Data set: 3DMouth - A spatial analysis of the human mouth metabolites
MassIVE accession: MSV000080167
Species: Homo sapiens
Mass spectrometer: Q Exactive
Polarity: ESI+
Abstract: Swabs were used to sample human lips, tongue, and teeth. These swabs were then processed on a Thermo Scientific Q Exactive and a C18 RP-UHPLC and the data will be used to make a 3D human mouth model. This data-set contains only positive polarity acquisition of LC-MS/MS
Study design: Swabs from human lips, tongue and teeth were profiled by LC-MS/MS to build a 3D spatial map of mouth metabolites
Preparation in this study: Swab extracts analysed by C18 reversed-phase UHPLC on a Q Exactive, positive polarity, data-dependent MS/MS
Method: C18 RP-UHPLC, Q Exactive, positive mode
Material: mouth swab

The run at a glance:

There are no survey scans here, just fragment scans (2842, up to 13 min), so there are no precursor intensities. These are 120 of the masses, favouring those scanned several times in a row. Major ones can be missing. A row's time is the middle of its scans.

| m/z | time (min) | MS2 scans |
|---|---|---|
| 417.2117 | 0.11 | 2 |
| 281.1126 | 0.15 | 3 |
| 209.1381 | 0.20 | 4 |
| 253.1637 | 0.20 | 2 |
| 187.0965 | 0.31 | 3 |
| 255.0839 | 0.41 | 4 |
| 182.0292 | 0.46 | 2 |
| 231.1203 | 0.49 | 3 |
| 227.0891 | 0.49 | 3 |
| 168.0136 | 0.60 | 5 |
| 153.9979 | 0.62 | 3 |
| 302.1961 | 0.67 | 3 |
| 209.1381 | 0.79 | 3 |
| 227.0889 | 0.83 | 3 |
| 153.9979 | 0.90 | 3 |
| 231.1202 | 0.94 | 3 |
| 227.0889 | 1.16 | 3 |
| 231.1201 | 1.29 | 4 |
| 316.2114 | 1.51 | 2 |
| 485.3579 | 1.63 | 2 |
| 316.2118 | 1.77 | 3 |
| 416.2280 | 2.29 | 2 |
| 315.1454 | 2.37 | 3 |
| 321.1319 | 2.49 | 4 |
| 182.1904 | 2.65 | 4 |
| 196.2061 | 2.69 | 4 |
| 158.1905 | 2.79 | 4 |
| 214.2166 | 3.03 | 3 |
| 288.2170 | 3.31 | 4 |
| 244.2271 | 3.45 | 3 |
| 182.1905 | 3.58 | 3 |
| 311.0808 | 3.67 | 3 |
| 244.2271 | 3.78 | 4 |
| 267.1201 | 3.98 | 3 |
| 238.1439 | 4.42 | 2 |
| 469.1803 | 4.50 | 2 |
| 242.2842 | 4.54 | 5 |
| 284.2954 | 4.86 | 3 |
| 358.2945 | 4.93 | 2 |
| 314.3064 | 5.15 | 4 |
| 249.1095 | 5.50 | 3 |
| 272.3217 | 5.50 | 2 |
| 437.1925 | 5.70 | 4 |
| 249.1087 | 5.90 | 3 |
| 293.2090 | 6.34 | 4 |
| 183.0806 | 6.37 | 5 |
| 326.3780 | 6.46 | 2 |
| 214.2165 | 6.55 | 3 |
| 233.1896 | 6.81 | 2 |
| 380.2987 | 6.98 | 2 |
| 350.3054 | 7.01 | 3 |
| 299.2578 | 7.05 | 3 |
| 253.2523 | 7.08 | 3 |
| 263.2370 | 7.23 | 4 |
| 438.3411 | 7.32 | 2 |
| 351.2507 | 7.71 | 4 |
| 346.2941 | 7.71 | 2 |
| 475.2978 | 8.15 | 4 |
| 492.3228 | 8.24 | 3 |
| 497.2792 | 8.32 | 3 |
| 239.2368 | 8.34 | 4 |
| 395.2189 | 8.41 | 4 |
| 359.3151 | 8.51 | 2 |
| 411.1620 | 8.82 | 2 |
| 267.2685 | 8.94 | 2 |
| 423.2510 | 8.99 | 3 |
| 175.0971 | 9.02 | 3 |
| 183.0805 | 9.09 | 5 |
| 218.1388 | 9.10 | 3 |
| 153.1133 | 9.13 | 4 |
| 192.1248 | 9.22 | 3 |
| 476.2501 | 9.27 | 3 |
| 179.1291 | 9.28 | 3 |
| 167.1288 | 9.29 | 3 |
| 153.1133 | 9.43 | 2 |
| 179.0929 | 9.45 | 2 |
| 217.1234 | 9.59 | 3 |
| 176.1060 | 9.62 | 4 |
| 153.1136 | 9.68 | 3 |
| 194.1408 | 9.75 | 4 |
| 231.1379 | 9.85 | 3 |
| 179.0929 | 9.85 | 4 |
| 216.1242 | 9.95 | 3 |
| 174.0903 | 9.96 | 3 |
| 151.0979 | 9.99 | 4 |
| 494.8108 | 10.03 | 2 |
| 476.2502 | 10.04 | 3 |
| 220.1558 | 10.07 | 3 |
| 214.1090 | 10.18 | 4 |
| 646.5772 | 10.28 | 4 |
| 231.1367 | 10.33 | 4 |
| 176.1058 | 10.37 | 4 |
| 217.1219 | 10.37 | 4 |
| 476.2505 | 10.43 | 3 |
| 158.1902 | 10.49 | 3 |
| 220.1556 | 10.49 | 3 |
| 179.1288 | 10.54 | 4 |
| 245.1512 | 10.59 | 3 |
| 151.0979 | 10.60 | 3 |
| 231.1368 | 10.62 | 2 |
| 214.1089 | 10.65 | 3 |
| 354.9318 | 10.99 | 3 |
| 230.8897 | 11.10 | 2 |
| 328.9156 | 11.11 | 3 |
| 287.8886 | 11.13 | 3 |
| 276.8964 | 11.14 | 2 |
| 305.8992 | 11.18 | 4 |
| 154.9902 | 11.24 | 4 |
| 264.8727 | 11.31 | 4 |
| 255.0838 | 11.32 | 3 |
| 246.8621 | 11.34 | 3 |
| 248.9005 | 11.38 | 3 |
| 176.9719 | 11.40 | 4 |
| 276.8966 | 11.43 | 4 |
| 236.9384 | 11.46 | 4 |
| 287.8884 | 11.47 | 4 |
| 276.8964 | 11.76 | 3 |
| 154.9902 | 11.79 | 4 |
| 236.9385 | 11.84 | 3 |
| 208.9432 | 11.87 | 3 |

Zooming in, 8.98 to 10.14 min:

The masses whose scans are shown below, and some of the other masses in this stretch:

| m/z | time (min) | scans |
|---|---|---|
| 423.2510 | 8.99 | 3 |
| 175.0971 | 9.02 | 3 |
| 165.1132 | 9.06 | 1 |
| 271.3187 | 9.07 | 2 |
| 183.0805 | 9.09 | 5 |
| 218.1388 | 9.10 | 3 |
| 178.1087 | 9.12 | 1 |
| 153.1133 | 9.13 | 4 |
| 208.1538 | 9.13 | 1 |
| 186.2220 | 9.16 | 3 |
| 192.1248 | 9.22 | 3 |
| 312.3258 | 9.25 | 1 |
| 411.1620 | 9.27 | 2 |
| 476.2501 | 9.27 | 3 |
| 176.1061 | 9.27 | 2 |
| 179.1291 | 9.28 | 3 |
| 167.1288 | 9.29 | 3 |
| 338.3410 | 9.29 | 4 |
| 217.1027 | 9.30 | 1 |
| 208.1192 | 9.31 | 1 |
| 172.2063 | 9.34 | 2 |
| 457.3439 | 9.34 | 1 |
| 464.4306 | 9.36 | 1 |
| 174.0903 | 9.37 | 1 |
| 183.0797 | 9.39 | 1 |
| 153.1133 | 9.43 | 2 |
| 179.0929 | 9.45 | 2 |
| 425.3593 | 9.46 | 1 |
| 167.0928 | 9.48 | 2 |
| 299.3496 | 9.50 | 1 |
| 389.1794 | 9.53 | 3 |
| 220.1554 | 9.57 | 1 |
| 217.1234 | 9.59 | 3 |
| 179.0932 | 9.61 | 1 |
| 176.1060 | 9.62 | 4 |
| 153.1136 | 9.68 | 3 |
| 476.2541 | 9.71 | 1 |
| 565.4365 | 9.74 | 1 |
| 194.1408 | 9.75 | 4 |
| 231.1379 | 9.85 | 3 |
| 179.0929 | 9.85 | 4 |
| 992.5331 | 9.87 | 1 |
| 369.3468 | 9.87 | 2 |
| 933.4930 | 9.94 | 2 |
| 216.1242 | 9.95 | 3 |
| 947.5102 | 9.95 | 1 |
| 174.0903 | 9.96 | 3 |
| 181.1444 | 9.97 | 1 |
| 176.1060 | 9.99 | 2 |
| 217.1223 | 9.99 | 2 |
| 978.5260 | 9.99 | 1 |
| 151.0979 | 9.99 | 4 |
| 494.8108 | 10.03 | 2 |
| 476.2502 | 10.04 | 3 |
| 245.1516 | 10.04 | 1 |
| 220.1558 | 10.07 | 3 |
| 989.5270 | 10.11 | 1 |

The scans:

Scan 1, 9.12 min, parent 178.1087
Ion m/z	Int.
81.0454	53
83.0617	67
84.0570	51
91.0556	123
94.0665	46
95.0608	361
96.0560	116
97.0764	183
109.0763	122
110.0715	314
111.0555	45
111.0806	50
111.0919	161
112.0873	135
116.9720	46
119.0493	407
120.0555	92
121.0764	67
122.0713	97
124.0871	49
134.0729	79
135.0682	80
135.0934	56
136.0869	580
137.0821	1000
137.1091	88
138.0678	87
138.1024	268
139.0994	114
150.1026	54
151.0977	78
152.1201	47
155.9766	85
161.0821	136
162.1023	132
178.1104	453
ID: Ion formula probably C7H16NO4+. May be an in-source fragment.

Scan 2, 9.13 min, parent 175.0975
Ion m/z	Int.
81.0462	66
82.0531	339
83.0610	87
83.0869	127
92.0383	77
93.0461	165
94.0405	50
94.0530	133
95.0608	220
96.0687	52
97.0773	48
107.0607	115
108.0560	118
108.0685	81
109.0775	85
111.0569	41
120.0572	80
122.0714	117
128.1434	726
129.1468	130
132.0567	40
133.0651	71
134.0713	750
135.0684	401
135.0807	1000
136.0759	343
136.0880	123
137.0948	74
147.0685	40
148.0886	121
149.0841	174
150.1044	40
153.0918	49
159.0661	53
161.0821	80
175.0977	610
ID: Ion formula probably C9H11N4+. A better scan would help confirm this.
Peak formulas, by exact mass:
81.0462 C4H5N2+ loss of C5H6N2
83.0610 C4H7N2+ loss of C5H4N2
93.0461 C5H5N2+ loss of C4H6N2
94.0405 C4H4N3+ loss of C5H7N
95.0608 C5H7N2+ loss of C4H4N2
97.0773 C5H9N2+ loss of C4H2N2
107.0607 C6H7N2+ loss of C3H4N2
108.0560 C5H6N3+ loss of C4H5N
109.0775 C6H9N2+ loss of C3H2N2
120.0572 C6H6N3+ loss of C3H5N
122.0714 C6H8N3+ loss of C3H3N
132.0567 C7H6N3+ loss of C2H5N
134.0713 C7H8N3+ loss of C2H3N
135.0684 C6H7N4+ loss of C3H4
136.0880 C7H10N3+ loss of C2HN
148.0886 C8H10N3+ loss of HCN
149.0841 C7H9N4+ loss of C2H2
159.0661 C8H7N4+ loss of CH4
161.0821 C8H9N4+ loss of CH2
175.0977 precursor

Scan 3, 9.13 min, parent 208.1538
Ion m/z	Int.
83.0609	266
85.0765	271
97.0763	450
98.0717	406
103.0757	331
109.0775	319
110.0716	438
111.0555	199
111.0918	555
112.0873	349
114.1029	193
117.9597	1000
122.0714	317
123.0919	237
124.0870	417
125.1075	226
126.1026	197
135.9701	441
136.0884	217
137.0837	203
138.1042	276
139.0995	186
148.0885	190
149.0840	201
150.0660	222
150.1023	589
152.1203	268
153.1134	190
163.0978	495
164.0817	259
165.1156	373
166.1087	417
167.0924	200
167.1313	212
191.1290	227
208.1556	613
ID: Ion formula probably C10H18N5+.
Peak formulas, by exact mass:
83.0609 C4H7N2+ loss of C6H11N3
85.0765 C4H9N2+ loss of C6H9N3
97.0763 C5H9N2+ loss of C5H9N3
98.0717 C4H8N3+ loss of C6H10N2
109.0775 C6H9N2+ loss of C4H9N3
110.0716 C5H8N3+ loss of C5H10N2
111.0918 C6H11N2+ loss of C4H7N3
112.0873 C5H10N3+ loss of C5H8N2
114.1029 C5H12N3+ loss of C5H6N2
122.0714 C6H8N3+ loss of C4H10N2
123.0919 C7H11N2+ loss of C3H7N3
124.0870 C6H10N3+ loss of C4H8N2
125.1075 C7H13N2+ loss of C3H5N3
126.1026 C6H12N3+ loss of C4H6N2
136.0884 C7H10N3+ loss of C3H8N2
137.0837 C6H9N4+ loss of C4H9N
138.1042 C7H12N3+ loss of C3H6N2
139.0995 C6H11N4+ loss of C4H7N
148.0885 C8H10N3+ loss of C2H8N2
149.0840 C7H9N4+ loss of C3H9N
150.1023 C8H12N3+ loss of C2H6N2
152.1203 C8H14N3+ loss of C2H4N2
153.1134 C7H13N4+ loss of C3H5N
163.0978 C8H11N4+ loss of C2H7N
165.1156 C8H13N4+ loss of C2H5N
166.1087 C7H12N5+ loss of C3H6
167.1313 C8H15N4+ loss of C2H3N
191.1290 C10H15N4+ loss of NH3
208.1556 precursor

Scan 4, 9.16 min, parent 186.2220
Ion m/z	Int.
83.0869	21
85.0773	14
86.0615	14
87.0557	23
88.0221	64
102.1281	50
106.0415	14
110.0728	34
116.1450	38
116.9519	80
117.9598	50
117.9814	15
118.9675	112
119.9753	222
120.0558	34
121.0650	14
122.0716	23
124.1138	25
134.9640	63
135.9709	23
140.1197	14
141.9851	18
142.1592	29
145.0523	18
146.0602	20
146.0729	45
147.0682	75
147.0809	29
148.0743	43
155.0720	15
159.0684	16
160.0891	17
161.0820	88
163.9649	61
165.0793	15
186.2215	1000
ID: Ion formula probably C12H28N+. May be an in-source fragment.

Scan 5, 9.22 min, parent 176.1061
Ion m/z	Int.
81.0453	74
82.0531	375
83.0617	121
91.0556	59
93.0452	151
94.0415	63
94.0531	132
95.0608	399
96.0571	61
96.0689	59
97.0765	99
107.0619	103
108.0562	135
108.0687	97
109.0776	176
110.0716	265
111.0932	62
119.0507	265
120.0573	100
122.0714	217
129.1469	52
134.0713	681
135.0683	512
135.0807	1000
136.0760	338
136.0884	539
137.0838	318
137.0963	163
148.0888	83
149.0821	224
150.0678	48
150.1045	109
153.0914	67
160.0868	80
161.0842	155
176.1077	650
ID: Ion formula probably C11H14NO+.
Peak formulas, by exact mass:
91.0556 C7H7+ loss of C4H7NO
119.0507 C8H7O+ loss of C3H7N
135.0807 C9H11O+ loss of C2H3N
136.0760 C8H10NO+ loss of C3H4
137.0963 C9H13O+ loss of C2HN
176.1077 precursor

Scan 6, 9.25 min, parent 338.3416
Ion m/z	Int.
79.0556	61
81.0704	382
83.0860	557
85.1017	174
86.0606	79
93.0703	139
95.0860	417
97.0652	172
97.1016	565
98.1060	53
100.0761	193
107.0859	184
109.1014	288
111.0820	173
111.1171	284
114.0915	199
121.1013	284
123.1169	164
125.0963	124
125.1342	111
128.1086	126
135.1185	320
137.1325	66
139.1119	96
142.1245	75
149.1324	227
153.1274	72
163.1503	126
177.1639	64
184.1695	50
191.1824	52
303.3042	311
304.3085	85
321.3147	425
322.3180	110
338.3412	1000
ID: Ion C22H44NO+, likely [M+H]+ of C22H43NO; structure open. Likely class: Fatty Acyls.
Peak formulas, by exact mass:
79.0556 C6H7+
81.0704 C6H9+
83.0860 C6H11+
85.1017 C6H13+
86.0606 C4H8NO+
93.0703 C7H9+
95.0860 C7H11+
97.0652 C6H9O+
97.1016 C7H13+
100.0761 C5H10NO+
107.0859 C8H11+
109.1014 C8H13+
111.0820 C7H11O+
111.1171 C8H15+
114.0915 C6H12NO+
121.1013 C9H13+
123.1169 C9H15+
125.0963 C8H13O+
125.1342 C9H17+
128.1086 C7H14NO+
135.1185 C10H15+
137.1325 C10H17+
139.1119 C9H15O+ loss of C13H29N
142.1245 C8H16NO+ loss of C14H28
149.1324 C11H17+
153.1274 C10H17O+ loss of C12H27N
163.1503 C12H19+
177.1639 C13H21+
184.1695 C11H22NO+ loss of C11H22
303.3042 C22H39+ loss of H2O + NH3
321.3147 C22H41O+ loss of NH3
338.3412 precursor

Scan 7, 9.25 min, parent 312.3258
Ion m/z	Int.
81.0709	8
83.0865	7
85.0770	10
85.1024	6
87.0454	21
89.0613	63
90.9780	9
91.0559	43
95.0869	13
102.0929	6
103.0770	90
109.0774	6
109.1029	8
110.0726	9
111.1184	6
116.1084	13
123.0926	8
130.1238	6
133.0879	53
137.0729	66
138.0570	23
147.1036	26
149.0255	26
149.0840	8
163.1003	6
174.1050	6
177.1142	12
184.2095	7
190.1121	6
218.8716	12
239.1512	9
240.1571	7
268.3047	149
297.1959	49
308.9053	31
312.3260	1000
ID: Ion formula C20H42NO+; adduct and structure open.

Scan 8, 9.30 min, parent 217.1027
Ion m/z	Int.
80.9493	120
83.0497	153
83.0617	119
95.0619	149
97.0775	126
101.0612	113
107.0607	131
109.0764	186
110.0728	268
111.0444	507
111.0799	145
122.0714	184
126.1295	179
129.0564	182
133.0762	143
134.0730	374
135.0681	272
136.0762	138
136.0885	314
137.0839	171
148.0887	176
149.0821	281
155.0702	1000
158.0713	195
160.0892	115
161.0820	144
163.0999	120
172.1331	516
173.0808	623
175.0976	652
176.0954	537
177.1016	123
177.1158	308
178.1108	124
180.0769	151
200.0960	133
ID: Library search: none. No confident formula. Small ions: 126.1295 C8H16N+, 97.0775 C5H9N2+, 95.0619 C5H7N2+, 83.0617 C4H7N2+.

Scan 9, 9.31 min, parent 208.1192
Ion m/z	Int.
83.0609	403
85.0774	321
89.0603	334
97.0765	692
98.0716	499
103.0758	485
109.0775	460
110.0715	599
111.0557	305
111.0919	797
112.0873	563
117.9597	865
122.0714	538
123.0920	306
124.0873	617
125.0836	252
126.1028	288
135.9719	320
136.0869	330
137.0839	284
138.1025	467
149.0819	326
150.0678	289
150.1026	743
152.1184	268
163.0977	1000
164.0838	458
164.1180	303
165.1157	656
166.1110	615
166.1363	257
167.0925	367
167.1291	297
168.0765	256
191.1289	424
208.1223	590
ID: Ion formula probably C9H14N5O+. This ion alone may not settle the call.
Peak formulas, by exact mass:
83.0609 C4H7N2+ loss of C5H7N3O
85.0774 C4H9N2+ loss of C5H5N3O
97.0765 C5H9N2+ loss of C4H5N3O
98.0716 C4H8N3+ loss of C5H6N2O
109.0775 C6H9N2+ loss of C3H5N3O
110.0715 C5H8N3+ loss of C4H6N2O
111.0557 C5H7N2O+ loss of C4H7N3
111.0919 C6H11N2+ loss of C3H3N3O
112.0873 C5H10N3+ loss of C4H4N2O
122.0714 C6H8N3+ loss of C3H6N2O
123.0920 C7H11N2+ loss of C2H3N3O
124.0873 C6H10N3+ loss of C3H4N2O
125.0836 C5H9N4+ loss of C4H5NO
126.1028 C6H12N3+ loss of C3H2N2O
136.0869 C7H10N3+ loss of C2H4N2O
137.0839 C6H9N4+ loss of C3H5NO
138.1025 C7H12N3+ loss of C2H2N2O
149.0819 C7H9N4+ loss of C2H5NO
150.0678 C7H8N3O+ loss of C2H6N2
150.1026 C8H12N3+ loss of CH2N2O
152.1184 C8H14N3+ loss of CN2O
163.0977 C8H11N4+ loss of CH3NO
164.0838 C8H10N3O+ loss of CH4N2
165.1157 C8H13N4+ loss of HNCO
167.0925 C7H11N4O+ loss of C2H3N
208.1223 precursor

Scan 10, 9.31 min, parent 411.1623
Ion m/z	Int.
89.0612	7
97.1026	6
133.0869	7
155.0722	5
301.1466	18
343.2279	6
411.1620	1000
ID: Ion C18H28NaO9+, likely [M+Na]+ of C18H28O9; structure open. This ion alone may not settle the call.
Peak formulas, by exact mass:
89.0612 C4H9O2+
97.1026 C7H13+
133.0869 C6H13O3+
155.0722 C8H11O3+
411.1620 precursor

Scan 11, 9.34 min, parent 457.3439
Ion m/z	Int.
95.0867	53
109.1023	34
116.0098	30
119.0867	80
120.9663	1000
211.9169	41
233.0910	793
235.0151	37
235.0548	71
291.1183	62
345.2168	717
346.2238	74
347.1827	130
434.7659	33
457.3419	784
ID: Likely Tris(2-ethylhexyl)phosphate, CCCCC(CC)COP(=O)(OCC(CC)CCCC)OCC(CC)CCCC (C24H51O4P, [M+Na]+).
Peak formulas, by exact mass:
95.0867 C7H11+
119.0867 C9H11+
233.0910 C8H19NaO4P+
345.2168 C16H35NaO4P+ loss of C8H16
457.3419 precursor
Structure candidates for C24H51O4P [M+Na]+, most likely first:
Tris(2-ethylhexyl)phosphate, CCCCC(CC)COP(=O)(OCC(CC)CCCC)OCC(CC)CCCC (0.82)
trioctyl phosphate, CCCCCCCCOP(=O)(OCCCCCCCC)OCCCCCCCC (0.05)
other (0.13)

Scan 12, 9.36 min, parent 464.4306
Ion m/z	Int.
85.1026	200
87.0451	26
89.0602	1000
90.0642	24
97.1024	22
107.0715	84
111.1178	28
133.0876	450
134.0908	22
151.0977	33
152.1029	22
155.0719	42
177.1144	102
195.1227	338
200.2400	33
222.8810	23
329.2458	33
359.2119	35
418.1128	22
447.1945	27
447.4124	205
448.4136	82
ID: [M+NH4]+ of C26H54O5; a weak lead is 2-[2-[2-(2-octadecoxyethoxy)ethoxy]ethoxy]ethanol, CCCCCCCCCCCCCCCCCCOCCOCCOCCOCCO or something close to it. Likely class: Organooxygen compounds.
Peak formulas, by exact mass:
85.1026 C6H13+
107.0715 C4H11O3+
195.1227 C8H19O5+

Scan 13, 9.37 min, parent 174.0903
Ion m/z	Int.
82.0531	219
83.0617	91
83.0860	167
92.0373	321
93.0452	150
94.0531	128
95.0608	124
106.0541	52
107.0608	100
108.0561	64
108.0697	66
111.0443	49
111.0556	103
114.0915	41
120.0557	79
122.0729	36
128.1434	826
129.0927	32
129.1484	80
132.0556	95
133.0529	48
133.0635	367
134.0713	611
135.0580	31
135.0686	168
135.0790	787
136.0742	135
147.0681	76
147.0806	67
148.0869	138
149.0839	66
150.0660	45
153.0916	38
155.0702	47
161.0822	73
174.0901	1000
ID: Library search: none. No confident formula. Small ions: 83.0860 C6H11+, 83.0617 C4H7N2+.

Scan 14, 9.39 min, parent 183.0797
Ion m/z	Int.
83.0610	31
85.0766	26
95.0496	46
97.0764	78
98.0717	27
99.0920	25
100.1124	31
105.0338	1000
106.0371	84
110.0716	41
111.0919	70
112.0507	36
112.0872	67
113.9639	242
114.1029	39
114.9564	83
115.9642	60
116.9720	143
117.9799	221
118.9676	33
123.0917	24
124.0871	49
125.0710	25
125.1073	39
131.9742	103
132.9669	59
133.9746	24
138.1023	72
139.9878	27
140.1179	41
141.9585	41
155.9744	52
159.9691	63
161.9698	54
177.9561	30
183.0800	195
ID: Likely Benzophenone, O=C(c1ccccc1)c1ccccc1 (C13H10O, [M+H]+).
Peak formulas, by exact mass:
95.0496 C6H7O+ loss of C7H4
105.0338 C7H5O+ benzoyl
183.0800 precursor
Structure candidates for C13H10O [M+H]+, most likely first:
Benzophenone, O=C(c1ccccc1)c1ccccc1 (0.76)
other (0.24)

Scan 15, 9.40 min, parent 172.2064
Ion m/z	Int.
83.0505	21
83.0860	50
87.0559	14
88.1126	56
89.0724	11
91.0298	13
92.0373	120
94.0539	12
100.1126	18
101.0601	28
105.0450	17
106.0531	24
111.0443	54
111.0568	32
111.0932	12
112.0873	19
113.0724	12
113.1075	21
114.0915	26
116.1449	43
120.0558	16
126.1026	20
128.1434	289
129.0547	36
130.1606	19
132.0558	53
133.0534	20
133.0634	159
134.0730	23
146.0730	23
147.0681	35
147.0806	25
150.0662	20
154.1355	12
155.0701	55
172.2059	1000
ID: Ion formula probably C11H26N+. A better scan would help confirm this.

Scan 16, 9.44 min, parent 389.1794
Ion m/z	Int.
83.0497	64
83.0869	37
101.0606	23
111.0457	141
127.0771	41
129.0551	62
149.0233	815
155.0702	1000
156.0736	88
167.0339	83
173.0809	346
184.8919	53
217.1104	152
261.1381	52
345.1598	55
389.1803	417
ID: [M+H]+ of C18H28O9; best candidate, uncertain: 1,4,7,14,17-pentaoxacyclotricosane-8,13,18,23-tetrone, O=C1CCCCC(=O)OCCOC(=O)CCCCC(=O)OCCOCCO1.
Peak formulas, by exact mass:
83.0497 C5H7O+
111.0457 C6H7O2+
127.0771 C7H11O2+
129.0551 C6H9O3+
149.0233 C8H5O3+
155.0702 C8H11O3+
167.0339 C8H7O4+
173.0809 C8H13O4+
217.1104 C10H17O5+ loss of C8H12O4
345.1598 C16H25O8+ loss of C2H4O
389.1803 precursor
Structure candidates for C18H28O9 [M+H]+, most likely first:
1,4,7,14,17-pentaoxacyclotricosane-8,13,18,23-tetrone, O=C1CCCCC(=O)OCCOC(=O)CCCCC(=O)OCCOCCO1 (0.65)
other (0.35)

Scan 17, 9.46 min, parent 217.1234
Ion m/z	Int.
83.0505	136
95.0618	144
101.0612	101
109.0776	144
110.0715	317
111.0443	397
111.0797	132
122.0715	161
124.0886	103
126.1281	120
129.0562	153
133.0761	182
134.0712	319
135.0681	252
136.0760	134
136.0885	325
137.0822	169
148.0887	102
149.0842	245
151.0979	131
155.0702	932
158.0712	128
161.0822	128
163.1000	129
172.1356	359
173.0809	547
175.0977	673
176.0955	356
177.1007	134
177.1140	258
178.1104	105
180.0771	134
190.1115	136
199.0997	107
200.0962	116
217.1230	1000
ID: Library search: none. No confident formula. Precursor loses NH3 to 200.0962. Small ions: 126.1281 C8H16N+, 109.0776 C6H9N2+, 95.0618 C5H7N2+.

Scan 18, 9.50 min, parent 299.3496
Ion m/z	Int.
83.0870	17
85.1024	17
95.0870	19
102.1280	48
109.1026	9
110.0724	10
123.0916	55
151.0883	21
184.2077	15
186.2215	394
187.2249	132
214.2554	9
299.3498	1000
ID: Ion formula probably C20H44N+. The selected precursor is its M+1 isotope peak.

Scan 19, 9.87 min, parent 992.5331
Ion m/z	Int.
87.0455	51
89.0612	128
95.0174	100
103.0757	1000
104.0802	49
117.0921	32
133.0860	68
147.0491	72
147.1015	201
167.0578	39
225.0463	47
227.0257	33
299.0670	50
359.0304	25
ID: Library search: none. No confident formula. Small ions: 89.0612 C4H9O2+, 87.0455 C4H7O2+.

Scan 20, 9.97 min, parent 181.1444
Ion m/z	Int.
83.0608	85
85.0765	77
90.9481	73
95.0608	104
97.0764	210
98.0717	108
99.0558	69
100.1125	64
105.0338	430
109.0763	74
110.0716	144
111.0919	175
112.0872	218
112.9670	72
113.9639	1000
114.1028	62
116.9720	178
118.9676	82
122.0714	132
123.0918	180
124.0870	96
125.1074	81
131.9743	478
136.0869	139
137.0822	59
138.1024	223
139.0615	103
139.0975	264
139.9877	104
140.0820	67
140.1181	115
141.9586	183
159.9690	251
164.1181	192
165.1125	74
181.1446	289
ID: Ion formula probably C9H17N4+. This spectrum alone may not be enough to confirm it. Some main peaks are unassigned, so the spectrum may be mixed.

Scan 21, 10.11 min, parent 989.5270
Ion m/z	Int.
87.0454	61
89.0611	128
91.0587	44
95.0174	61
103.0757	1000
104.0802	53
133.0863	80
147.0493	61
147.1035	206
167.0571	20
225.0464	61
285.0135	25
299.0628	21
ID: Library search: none. No confident formula. Small ions: 89.0611 C4H9O2+, 87.0454 C4H7O2+.

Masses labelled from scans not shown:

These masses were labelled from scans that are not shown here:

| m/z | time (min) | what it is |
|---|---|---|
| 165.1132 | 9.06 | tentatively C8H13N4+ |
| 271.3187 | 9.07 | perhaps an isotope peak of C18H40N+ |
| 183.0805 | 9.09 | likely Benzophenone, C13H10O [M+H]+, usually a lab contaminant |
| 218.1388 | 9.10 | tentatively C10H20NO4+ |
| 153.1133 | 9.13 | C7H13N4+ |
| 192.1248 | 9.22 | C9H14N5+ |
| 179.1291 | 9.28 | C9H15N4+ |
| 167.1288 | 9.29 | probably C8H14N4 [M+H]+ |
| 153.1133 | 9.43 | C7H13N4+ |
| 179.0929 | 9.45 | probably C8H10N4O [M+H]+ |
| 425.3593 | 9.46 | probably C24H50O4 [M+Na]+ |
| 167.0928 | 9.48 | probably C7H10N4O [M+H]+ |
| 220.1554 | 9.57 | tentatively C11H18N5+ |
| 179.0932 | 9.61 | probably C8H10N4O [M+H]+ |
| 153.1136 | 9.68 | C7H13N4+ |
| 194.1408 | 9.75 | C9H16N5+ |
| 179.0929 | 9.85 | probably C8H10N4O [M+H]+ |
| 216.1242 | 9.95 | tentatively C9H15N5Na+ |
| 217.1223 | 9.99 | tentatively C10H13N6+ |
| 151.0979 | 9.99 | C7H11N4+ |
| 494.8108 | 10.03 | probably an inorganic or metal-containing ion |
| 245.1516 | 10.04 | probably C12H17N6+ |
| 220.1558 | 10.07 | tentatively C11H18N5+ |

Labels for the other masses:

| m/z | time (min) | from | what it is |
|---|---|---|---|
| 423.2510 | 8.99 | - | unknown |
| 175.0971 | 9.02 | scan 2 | tentatively C9H11N4+ |
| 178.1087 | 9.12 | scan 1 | tentatively C7H16NO4+ |
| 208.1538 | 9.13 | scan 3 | tentatively C10H18N5+ |
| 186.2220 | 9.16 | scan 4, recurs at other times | tentatively C12H28N+ (perhaps background, or a peak's tail) |
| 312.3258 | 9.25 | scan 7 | probably C20H42NO+ |
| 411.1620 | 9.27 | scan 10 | probably C18H28O9 [M+Na]+ |
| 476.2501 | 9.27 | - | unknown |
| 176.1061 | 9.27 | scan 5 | tentatively C11H14NO+ |
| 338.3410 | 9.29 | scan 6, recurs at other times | probably C22H43NO [M+H]+ (perhaps background, or a peak's tail) |
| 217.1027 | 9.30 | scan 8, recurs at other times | unknown (perhaps background, or a peak's tail) |
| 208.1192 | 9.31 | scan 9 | tentatively C9H14N5O+ |
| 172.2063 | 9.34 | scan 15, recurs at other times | tentatively C11H26N+ (perhaps background, or a peak's tail) |
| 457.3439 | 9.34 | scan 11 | likely Tris(2-ethylhexyl)phosphate, C24H51O4P [M+Na]+, usually a lab contaminant |
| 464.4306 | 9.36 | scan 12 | tentatively 2-[2-[2-(2-octadecoxyethoxy)ethoxy]ethoxy]ethanol or an isomer, C26H54O5 [M+NH4]+, usually a lab contaminant |
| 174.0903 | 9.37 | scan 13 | unknown |
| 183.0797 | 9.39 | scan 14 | likely Benzophenone, C13H10O [M+H]+, usually a lab contaminant |
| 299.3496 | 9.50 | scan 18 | perhaps an isotope peak of C20H44N+ |
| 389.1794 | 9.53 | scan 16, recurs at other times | tentatively 1,4,7,14,17-pentaoxacyclotricosane-8,13,18,23-tetrone, C18H28O9 [M+H]+, usually a lab contaminant (perhaps background, or a peak's tail) |
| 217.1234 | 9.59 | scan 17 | unknown |
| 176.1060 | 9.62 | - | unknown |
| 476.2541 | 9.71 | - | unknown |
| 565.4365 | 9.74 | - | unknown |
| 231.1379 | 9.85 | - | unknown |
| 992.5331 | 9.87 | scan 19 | unknown |
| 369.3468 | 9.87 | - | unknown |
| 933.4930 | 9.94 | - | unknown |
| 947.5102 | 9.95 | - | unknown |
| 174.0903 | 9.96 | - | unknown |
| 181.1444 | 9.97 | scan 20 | tentatively C9H17N4+ (the spectrum may be mixed) |
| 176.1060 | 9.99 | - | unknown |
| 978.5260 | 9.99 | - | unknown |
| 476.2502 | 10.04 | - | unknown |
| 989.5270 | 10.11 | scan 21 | unknown |